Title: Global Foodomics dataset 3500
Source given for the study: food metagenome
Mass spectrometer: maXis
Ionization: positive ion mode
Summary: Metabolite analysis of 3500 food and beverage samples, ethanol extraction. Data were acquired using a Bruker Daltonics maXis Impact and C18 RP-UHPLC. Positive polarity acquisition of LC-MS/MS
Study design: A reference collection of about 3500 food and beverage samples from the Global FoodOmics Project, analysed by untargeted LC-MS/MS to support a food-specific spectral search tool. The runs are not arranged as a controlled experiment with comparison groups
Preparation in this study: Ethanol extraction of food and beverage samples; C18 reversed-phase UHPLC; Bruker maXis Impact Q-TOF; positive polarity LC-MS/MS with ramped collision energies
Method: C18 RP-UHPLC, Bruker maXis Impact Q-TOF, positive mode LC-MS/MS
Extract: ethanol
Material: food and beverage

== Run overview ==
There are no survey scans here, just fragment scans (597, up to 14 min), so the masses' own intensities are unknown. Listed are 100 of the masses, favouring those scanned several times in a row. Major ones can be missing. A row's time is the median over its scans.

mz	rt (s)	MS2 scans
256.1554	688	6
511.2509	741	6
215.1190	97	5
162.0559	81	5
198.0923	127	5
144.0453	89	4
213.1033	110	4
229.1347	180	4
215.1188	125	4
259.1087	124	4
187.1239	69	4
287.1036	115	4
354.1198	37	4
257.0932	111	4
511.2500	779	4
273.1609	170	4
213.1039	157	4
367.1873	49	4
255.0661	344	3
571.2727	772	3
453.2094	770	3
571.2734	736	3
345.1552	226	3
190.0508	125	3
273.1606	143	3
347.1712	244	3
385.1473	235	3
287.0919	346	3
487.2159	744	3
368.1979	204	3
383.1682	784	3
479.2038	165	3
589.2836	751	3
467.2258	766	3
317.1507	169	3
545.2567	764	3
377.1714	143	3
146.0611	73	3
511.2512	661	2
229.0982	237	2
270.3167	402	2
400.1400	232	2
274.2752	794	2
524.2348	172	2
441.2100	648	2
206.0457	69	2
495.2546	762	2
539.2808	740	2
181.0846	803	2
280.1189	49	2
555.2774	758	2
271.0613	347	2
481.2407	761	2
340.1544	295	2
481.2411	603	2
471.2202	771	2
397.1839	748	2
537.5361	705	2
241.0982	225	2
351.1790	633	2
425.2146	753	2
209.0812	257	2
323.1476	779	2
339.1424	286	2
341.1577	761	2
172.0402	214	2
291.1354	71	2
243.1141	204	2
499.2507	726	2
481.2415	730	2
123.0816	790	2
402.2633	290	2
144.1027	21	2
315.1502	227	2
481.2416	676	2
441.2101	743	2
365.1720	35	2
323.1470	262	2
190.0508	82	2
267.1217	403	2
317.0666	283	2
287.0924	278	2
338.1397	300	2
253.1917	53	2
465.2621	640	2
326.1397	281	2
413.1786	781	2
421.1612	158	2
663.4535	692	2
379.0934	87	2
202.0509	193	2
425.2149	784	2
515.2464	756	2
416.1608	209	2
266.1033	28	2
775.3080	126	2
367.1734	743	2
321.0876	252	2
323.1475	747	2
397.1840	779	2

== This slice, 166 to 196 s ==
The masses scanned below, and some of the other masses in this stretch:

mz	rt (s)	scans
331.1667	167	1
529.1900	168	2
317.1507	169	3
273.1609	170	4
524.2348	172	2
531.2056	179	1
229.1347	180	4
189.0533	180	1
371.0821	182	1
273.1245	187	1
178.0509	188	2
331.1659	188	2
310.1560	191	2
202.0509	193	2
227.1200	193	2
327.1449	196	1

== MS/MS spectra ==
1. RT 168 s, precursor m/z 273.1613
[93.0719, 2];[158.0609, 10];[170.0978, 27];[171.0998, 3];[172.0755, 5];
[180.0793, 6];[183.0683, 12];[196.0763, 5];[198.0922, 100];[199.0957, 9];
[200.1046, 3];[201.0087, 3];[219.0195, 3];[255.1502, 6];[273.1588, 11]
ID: Likely formula C16H20N2O2 ([M+H]+, ion C16H21N2O2+). Confidence 0.94.
Assigned peaks:
158.0609 = C10H8NO+
170.0978 = C12H12N+
183.0683 = C12H9NO+•
196.0763 = C13H10NO+
198.0922 = C13H12NO+ (C3H9NO lost)
255.1502 = C16H19N2O+ (H2O lost)
273.1588 = C16H21N2O2+ (precursor)

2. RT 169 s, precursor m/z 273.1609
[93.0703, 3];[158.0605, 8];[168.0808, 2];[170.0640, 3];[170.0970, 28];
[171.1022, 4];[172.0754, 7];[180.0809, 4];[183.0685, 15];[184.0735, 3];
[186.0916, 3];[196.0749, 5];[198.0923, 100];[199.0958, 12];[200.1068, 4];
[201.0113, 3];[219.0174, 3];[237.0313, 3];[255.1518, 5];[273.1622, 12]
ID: Likely formula C16H20N2O2 ([M+H]+, ion C16H21N2O2+). Confidence 0.94.
Assigned peaks:
158.0605 = C10H8NO+
170.0970 = C12H12N+
183.0685 = C12H9NO+•
198.0923 = C13H12NO+ (C3H9NO lost)
255.1518 = C16H19N2O+ (H2O lost)
273.1622 = C16H21N2O2+ (precursor)

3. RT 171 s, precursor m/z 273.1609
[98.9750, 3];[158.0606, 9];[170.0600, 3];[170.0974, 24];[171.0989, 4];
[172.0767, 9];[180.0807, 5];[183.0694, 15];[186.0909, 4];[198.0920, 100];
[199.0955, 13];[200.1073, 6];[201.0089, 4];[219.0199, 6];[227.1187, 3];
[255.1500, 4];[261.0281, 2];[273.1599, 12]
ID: Likely formula C16H20N2O2 ([M+H]+, ion C16H21N2O2+). Confidence 0.93. Class: Indoles and derivatives.
Assigned peaks:
158.0606 = C10H8NO+
170.0974 = C12H12N+
172.0767 = C11H10NO+
183.0694 = C12H9NO+•
198.0920 = C13H12NO+ (C3H9NO lost)
200.1073 = C13H14NO+ (C3H7NO lost)
255.1500 = C16H19N2O+ (H2O lost)
273.1599 = C16H21N2O2+ (precursor)

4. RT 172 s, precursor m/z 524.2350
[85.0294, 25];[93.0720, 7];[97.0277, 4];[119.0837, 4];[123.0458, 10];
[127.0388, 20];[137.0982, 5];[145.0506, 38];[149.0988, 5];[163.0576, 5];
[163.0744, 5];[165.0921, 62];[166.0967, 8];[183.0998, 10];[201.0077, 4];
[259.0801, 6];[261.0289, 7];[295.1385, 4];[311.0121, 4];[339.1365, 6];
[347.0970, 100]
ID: Small ions: 123.0458 C7H7O2+, 85.0294 C4H5O2+.

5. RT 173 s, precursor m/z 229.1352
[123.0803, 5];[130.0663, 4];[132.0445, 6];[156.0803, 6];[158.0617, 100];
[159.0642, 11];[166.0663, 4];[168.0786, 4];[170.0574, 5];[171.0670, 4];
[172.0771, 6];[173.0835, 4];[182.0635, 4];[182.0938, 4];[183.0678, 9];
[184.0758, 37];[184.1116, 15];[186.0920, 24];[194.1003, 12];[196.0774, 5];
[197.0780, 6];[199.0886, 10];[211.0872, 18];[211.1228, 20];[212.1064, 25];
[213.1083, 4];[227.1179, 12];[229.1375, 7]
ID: Tentative formulas, best first: C14H17N2O+, score 0.92. If right, neutral C14H16N2O, [M+H]+. Assuming C14H17N2O+: fragment formulas: 199.0886 C12H11N2O+, 186.0920 C12H12NO+, 184.0758 C12H10NO+, 172.0771 C11H10NO+, 166.0663 C12H8N+, 158.0617 C10H8NO+, 132.0445 C8H6NO+, 130.0663 C9H8N+, 123.0803 C8H11O+.

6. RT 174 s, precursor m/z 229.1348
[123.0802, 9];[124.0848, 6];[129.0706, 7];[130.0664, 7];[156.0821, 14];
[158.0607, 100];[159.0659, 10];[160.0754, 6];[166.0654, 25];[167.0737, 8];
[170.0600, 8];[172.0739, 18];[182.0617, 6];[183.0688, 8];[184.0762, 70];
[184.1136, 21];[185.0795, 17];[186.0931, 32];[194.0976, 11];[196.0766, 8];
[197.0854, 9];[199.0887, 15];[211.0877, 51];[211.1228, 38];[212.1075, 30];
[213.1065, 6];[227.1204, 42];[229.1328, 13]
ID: Mass differences fit NH3 to 212.1075, H2O + NH3 to 194.0976, CH3NO to 184.1136, C2H7N to 184.0762. Small ions: 156.0821 C11H10N+, 130.0664 C9H8N+, 129.0706 C10H9+.

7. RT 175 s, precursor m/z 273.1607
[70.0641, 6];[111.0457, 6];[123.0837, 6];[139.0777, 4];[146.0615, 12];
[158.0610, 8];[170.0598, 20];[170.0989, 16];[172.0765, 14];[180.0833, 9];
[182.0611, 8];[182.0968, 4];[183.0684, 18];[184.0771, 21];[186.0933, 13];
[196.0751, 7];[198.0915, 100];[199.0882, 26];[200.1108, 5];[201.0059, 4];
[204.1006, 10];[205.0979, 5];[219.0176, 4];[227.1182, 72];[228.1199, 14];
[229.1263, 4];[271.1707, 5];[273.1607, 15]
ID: Likely formula C16H20N2O2 ([M+H]+, ion C16H21N2O2+). Confidence 0.79.
Assigned peaks:
111.0457 = C6H7O2+
146.0615 = C9H8NO+
158.0610 = C10H8NO+
172.0765 = C11H10NO+
182.0968 = C13H12N+ (C3H9NO2 lost)
183.0684 = C12H9NO+•
184.0771 = C12H10NO+ (C4H11NO lost)
186.0933 = C12H12NO+ (C4H9NO lost)
198.0915 = C13H12NO+ (C3H9NO lost)
199.0882 = C12H11N2O+ (C4H10O lost)
205.0979 = C11H13N2O2+ (C5H8 lost)
227.1182 = C14H15N2O+ (C2H6O lost)
273.1607 = C16H21N2O2+ (precursor)

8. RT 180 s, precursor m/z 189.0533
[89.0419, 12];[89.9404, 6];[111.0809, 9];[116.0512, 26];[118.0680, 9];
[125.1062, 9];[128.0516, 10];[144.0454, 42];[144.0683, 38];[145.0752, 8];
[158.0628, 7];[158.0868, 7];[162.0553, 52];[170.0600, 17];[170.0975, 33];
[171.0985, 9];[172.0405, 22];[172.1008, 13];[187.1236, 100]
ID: Small ions: 116.0512 C8H6N+.

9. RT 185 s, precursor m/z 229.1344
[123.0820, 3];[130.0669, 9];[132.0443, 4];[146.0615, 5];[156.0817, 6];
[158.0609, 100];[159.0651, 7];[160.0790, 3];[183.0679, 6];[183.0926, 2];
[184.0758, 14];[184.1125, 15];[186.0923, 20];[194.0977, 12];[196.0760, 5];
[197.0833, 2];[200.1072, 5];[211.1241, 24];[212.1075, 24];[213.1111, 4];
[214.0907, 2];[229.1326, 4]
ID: Likely formula C14H16N2O ([M+H]+, ion C14H17N2O+). Confidence 0.99.
Chance of each structure for C14H16N2O [M+H]+:
3-(piperidin-2-ylmethylidene)-1H-indol-2-one, O=C1Nc2ccccc2C1=CC1CCCCN1, p=0.21
3-piperidin-4-yl-1H-quinolin-2-one, O=c1[nH]c2ccccc2cc1C1CCNCC1, p=0.10
3-piperidin-2-yl-1H-quinolin-2-one, O=c1[nH]c2ccccc2cc1C1CCCCN1, p=0.09
none of these, p=0.60
Assigned peaks:
130.0669 = C9H8N+ (C5H9NO lost)
146.0615 = C9H8NO+ (C5H9N lost)
156.0817 = C11H10N+ (C3H7NO lost)
158.0609 = C10H8NO+ (C4H9N lost)
184.0758 = C12H10NO+ (C2H7N lost)
184.1125 = C13H14N+ (CH3NO lost)
186.0923 = C12H12NO+ (C2H5N lost)
194.0977 = C14H12N+ (H2O + NH3 lost)
200.1072 = C13H14NO+ (CH3N lost)
211.1241 = C14H15N2+ (H2O lost)
212.1075 = C14H14NO+ (NH3 lost)
229.1326 = C14H17N2O+ (precursor)

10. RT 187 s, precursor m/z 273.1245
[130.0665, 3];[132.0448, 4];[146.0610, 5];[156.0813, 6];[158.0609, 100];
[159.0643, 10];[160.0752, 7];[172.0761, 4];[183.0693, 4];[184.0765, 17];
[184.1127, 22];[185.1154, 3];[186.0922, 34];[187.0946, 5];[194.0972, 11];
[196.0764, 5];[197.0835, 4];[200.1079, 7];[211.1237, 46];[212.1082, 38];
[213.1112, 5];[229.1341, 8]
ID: Likely formula C15H16N2O3 ([M+H]+, ion C15H17N2O3+). Confidence 0.99.
Chance of each structure for C15H16N2O3 [M+H]+:
O=C(O)N1CCCCC1c1cc2ccccc2[nH]c1=O (in silico), p=0.12
4-(2-oxo-1H-quinolin-3-yl)piperidine-1-carboxylic acid, O=C(O)N1CCC(c2cc3ccccc3[nH]c2=O)CC1, p=0.11
O=C(O)Oc1[nH]c2cccc3c2c1CC1NCCCC31, p=0.04
none of these, p=0.73
Assigned peaks:
146.0610 = C9H8NO+
156.0813 = C11H10N+
158.0609 = C10H8NO+
172.0761 = C11H10NO+
184.0765 = C12H10NO+ (C3H7NO2 lost)
184.1127 = C13H14N+ (C2H3NO3 lost)
186.0922 = C12H12NO+ (C3H5NO2 lost)
194.0972 = C14H12N+ (CH5NO3 lost)
196.0764 = C13H10NO+ (C2H7NO2 lost)
200.1079 = C13H14NO+ (C2H3NO2 lost)
211.1237 = C14H15N2+ (CH2O3 lost)
212.1082 = C14H14NO+ (CH3NO2 lost)
229.1341 = C14H17N2O+ (CO2 lost)

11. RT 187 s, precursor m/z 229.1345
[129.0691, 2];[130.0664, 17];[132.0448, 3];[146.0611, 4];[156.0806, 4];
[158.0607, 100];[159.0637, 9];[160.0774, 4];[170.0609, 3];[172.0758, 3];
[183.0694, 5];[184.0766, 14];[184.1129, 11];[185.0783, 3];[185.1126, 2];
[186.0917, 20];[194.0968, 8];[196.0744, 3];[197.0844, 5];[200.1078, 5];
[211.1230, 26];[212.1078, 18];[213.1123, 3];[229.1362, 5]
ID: Likely formula C14H16N2O ([M+H]+, ion C14H17N2O+). Confidence 0.99.
Chance of each structure for C14H16N2O [M+H]+:
3-(piperidin-2-ylmethylidene)-1H-indol-2-one, O=C1Nc2ccccc2C1=CC1CCCCN1, p=0.21
3-piperidin-4-yl-1H-quinolin-2-one, O=c1[nH]c2ccccc2cc1C1CCNCC1, p=0.10
3-piperidin-2-yl-1H-quinolin-2-one, O=c1[nH]c2ccccc2cc1C1CCCCN1, p=0.09
none of these, p=0.60
Assigned peaks:
130.0664 = C9H8N+ (C5H9NO lost)
146.0611 = C9H8NO+ (C5H9N lost)
158.0607 = C10H8NO+ (C4H9N lost)
160.0774 = C10H10NO+ (C4H7N lost)
184.0766 = C12H10NO+ (C2H7N lost)
184.1129 = C13H14N+ (CH3NO lost)
186.0917 = C12H12NO+ (C2H5N lost)
194.0968 = C14H12N+ (H2O + NH3 lost)
200.1078 = C13H14NO+ (CH3N lost)
211.1230 = C14H15N2+ (H2O lost)
212.1078 = C14H14NO+ (NH3 lost)
229.1362 = C14H17N2O+ (precursor)

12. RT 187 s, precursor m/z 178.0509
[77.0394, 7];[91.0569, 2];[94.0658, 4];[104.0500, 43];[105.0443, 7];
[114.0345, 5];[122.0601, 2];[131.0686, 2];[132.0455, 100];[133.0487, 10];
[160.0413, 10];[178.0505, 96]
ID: Likely formula C9H7NO3 ([M+H]+, ion C9H8NO3+). Confidence 0.95.
Assigned peaks:
77.0394 = C6H5+
94.0658 = C6H8N+ (C3O3 lost)
104.0500 = C7H6N+ (C2H2O3 lost)
132.0455 = C8H6NO+ (CH2O2 lost)
160.0413 = C9H6NO2+ (H2O lost)
178.0505 = C9H8NO3+ (precursor)

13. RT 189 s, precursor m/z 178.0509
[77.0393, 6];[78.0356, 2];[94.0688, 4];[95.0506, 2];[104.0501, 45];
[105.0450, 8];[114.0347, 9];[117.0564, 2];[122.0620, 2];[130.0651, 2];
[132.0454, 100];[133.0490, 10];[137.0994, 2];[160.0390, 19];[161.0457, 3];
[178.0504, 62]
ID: Likely formula C9H7NO3 ([M+H]+, ion C9H8NO3+). Confidence 0.95.
Assigned peaks:
77.0393 = C6H5+
104.0501 = C7H6N+ (C2H2O3 lost)
132.0454 = C8H6NO+ (CH2O2 lost)
178.0504 = C9H8NO3+ (precursor)

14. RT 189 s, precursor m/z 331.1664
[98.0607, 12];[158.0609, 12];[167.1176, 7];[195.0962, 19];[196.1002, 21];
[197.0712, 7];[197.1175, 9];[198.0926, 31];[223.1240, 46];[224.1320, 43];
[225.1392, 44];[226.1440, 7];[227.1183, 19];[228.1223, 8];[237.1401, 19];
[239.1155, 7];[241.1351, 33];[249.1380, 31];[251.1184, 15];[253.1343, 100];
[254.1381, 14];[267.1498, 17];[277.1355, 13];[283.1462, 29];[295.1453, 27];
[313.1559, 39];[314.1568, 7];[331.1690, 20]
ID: Likely formula C18H22N2O4 ([M+H]+, ion C18H23N2O4+). Confidence 0.82.
Assigned peaks:
98.0607 = C5H8NO+
158.0609 = C10H8NO+
196.1002 = C13H12N2+•
197.0712 = C12H9N2O+
197.1175 = C11H17O3+
198.0926 = C13H12NO+
223.1240 = C15H15N2+
224.1320 = C15H16N2+•
225.1392 = C15H17N2+
227.1183 = C14H15N2O+
237.1401 = C16H17N2+ (C2H6O4 lost)
241.1351 = C15H17N2O+ (C3H6O3 lost)
249.1380 = C14H19NO3+•
251.1184 = C16H15N2O+
253.1343 = C16H17N2O+ (C2H6O3 lost)
267.1498 = C17H19N2O+ (CH2O2 + H2O lost)
277.1355 = C18H17N2O+ (3 H2O lost)
283.1462 = C17H19N2O2+ (CH4O2 lost)
295.1453 = C18H19N2O2+ (2 H2O lost)
313.1559 = C18H21N2O3+ (H2O lost)
331.1690 = C18H23N2O4+ (precursor)

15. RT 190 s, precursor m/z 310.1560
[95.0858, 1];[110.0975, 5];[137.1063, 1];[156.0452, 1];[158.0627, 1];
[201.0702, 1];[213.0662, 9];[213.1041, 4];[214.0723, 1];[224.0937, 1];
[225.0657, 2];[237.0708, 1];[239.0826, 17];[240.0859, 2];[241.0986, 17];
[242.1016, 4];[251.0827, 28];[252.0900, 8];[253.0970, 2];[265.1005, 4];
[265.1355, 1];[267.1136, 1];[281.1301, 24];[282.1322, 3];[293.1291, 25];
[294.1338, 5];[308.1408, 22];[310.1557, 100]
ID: Likely formula C18H19N3O2 ([M+H]+, ion C18H20N3O2+). Confidence 0.85.
Assigned peaks:
95.0858 = C7H11+
110.0975 = C7H12N+
201.0702 = C16H9+
213.0662 = C12H9N2O2+ (C6H11N lost)
213.1041 = C13H13N2O+ (C5H7NO lost)
239.0826 = C14H11N2O2+ (C4H9N lost)
241.0986 = C14H13N2O2+ (C4H7N lost)
251.0827 = C15H11N2O2+ (C3H9N lost)
252.0900 = C15H12N2O2+•
265.1005 = C16H13N2O2+ (C2H7N lost)
265.1355 = C17H17N2O+ (CH3NO lost)
267.1136 = C16H15N2O2+ (C2H5N lost)
281.1301 = C17H17N2O2+ (CH3N lost)
293.1291 = C18H17N2O2+ (NH3 lost)
310.1557 = C18H20N3O2+ (precursor)

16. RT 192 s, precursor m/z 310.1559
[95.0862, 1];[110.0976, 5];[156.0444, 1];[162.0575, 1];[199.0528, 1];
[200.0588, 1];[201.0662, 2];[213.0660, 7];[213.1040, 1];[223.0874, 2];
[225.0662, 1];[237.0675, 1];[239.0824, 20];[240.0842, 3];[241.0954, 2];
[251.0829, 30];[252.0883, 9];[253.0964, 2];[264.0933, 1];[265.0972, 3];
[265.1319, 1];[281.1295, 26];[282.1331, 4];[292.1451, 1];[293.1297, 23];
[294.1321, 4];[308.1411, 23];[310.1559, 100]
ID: Likely formula C18H19N3O2 ([M+H]+, ion C18H20N3O2+). Confidence 0.86.
Assigned peaks:
110.0976 = C7H12N+
199.0528 = C11H7N2O2+
201.0662 = C11H9N2O2+
213.0660 = C12H9N2O2+ (C6H11N lost)
223.0874 = C14H11N2O+ (C4H9NO lost)
225.0662 = C13H9N2O2+ (C5H11N lost)
239.0824 = C14H11N2O2+ (C4H9N lost)
251.0829 = C15H11N2O2+ (C3H9N lost)
265.0972 = C16H13N2O2+ (C2H7N lost)
281.1295 = C17H17N2O2+ (CH3N lost)
293.1297 = C18H17N2O2+ (NH3 lost)
310.1559 = C18H20N3O2+ (precursor)

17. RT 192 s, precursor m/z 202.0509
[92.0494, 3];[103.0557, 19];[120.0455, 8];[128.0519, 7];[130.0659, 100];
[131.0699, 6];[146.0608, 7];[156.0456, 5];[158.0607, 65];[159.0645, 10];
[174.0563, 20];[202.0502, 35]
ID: The ion is C11H8NO3+. Confidence 0.99.
Assigned peaks:
103.0557 = C8H7+ (C3HNO3 lost)
120.0455 = C7H6NO+ (C4H2O2 lost)
130.0659 = C9H8N+ (C2O3 lost)
146.0608 = C9H8NO+ (C2O2 lost)
156.0456 = C10H6NO+ (CH2O2 lost)
158.0607 = C10H8NO+ (CO2 lost)
174.0563 = C10H8NO2+ (CO lost)
202.0502 = C11H8NO3+ (precursor)

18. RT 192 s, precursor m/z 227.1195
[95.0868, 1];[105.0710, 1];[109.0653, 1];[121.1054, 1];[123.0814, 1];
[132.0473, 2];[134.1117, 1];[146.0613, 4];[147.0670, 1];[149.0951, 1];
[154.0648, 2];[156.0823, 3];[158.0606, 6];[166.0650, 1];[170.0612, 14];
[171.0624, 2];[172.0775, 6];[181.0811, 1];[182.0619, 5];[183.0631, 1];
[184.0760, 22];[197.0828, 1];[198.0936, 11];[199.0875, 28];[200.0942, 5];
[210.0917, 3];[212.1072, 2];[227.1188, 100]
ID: The ion is best explained as C14H15N2O+.
Assigned peaks:
105.0710 = C8H9+
109.0653 = C7H9O+
146.0613 = C9H8NO+ (C5H7N lost)
156.0823 = C11H10N+ (C3H5NO lost)
158.0606 = C10H8NO+ (C4H7N lost)
170.0612 = C11H8NO+ (C3H7N lost)
172.0775 = C11H10NO+ (C3H5N lost)
182.0619 = C12H8NO+ (C2H7N lost)
184.0760 = C12H10NO+ (C2H5N lost)
198.0936 = C13H12NO+ (CH3N lost)
199.0875 = C12H11N2O+ (C2H4 lost)
210.0917 = C14H12NO+ (NH3 lost)
227.1188 = C14H15N2O+ (precursor)

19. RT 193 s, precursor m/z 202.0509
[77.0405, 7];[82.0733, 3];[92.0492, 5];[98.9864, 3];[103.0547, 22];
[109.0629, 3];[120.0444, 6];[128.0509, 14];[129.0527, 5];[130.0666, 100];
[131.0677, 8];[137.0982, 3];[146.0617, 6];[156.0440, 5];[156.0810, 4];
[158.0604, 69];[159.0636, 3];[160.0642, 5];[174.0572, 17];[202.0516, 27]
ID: The ion is C11H8NO3+. Confidence 0.99.
Assigned peaks:
103.0547 = C8H7+ (C3HNO3 lost)
120.0444 = C7H6NO+ (C4H2O2 lost)
128.0509 = C9H6N+ (C2H2O3 lost)
130.0666 = C9H8N+ (C2O3 lost)
146.0617 = C9H8NO+ (C2O2 lost)
158.0604 = C10H8NO+ (CO2 lost)
174.0572 = C10H8NO2+ (CO lost)
202.0516 = C11H8NO3+ (precursor)

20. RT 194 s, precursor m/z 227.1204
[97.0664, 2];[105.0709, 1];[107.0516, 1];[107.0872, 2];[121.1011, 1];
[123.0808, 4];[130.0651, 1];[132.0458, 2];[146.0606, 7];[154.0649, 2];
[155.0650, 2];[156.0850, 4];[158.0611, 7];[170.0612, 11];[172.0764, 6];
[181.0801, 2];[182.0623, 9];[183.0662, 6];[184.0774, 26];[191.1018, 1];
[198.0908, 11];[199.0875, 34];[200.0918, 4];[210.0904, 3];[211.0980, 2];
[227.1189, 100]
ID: Mass differences fit C2H7N to 182.0623. Small ions: 97.0664 C6H9O+.

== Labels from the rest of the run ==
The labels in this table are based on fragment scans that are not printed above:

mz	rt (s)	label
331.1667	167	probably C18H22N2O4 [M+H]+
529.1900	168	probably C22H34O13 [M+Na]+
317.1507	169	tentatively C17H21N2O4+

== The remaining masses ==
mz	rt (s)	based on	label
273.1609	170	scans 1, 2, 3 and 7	probably C16H20N2O2 [M+H]+
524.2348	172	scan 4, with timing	probably [M+NH4]+ of the molecule that gives 529.1900 (C22H34O13)
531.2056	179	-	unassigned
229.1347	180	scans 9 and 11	probably C14H16N2O [M+H]+
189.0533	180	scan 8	unassigned
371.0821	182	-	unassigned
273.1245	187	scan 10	probably C15H16N2O3 [M+H]+
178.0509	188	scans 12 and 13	probably C9H7NO3 [M+H]+
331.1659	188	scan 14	probably C18H22N2O4 [M+H]+
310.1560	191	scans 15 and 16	probably C18H19N3O2 [M+H]+
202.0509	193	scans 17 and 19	C11H8NO3+
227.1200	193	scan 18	C14H15N2O+
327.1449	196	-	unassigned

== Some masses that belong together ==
- At 168 s, 2 masses probably come from one molecule, C22H34O13: 529.1900 [M+Na]+ and 524.2348 [M+NH4]+.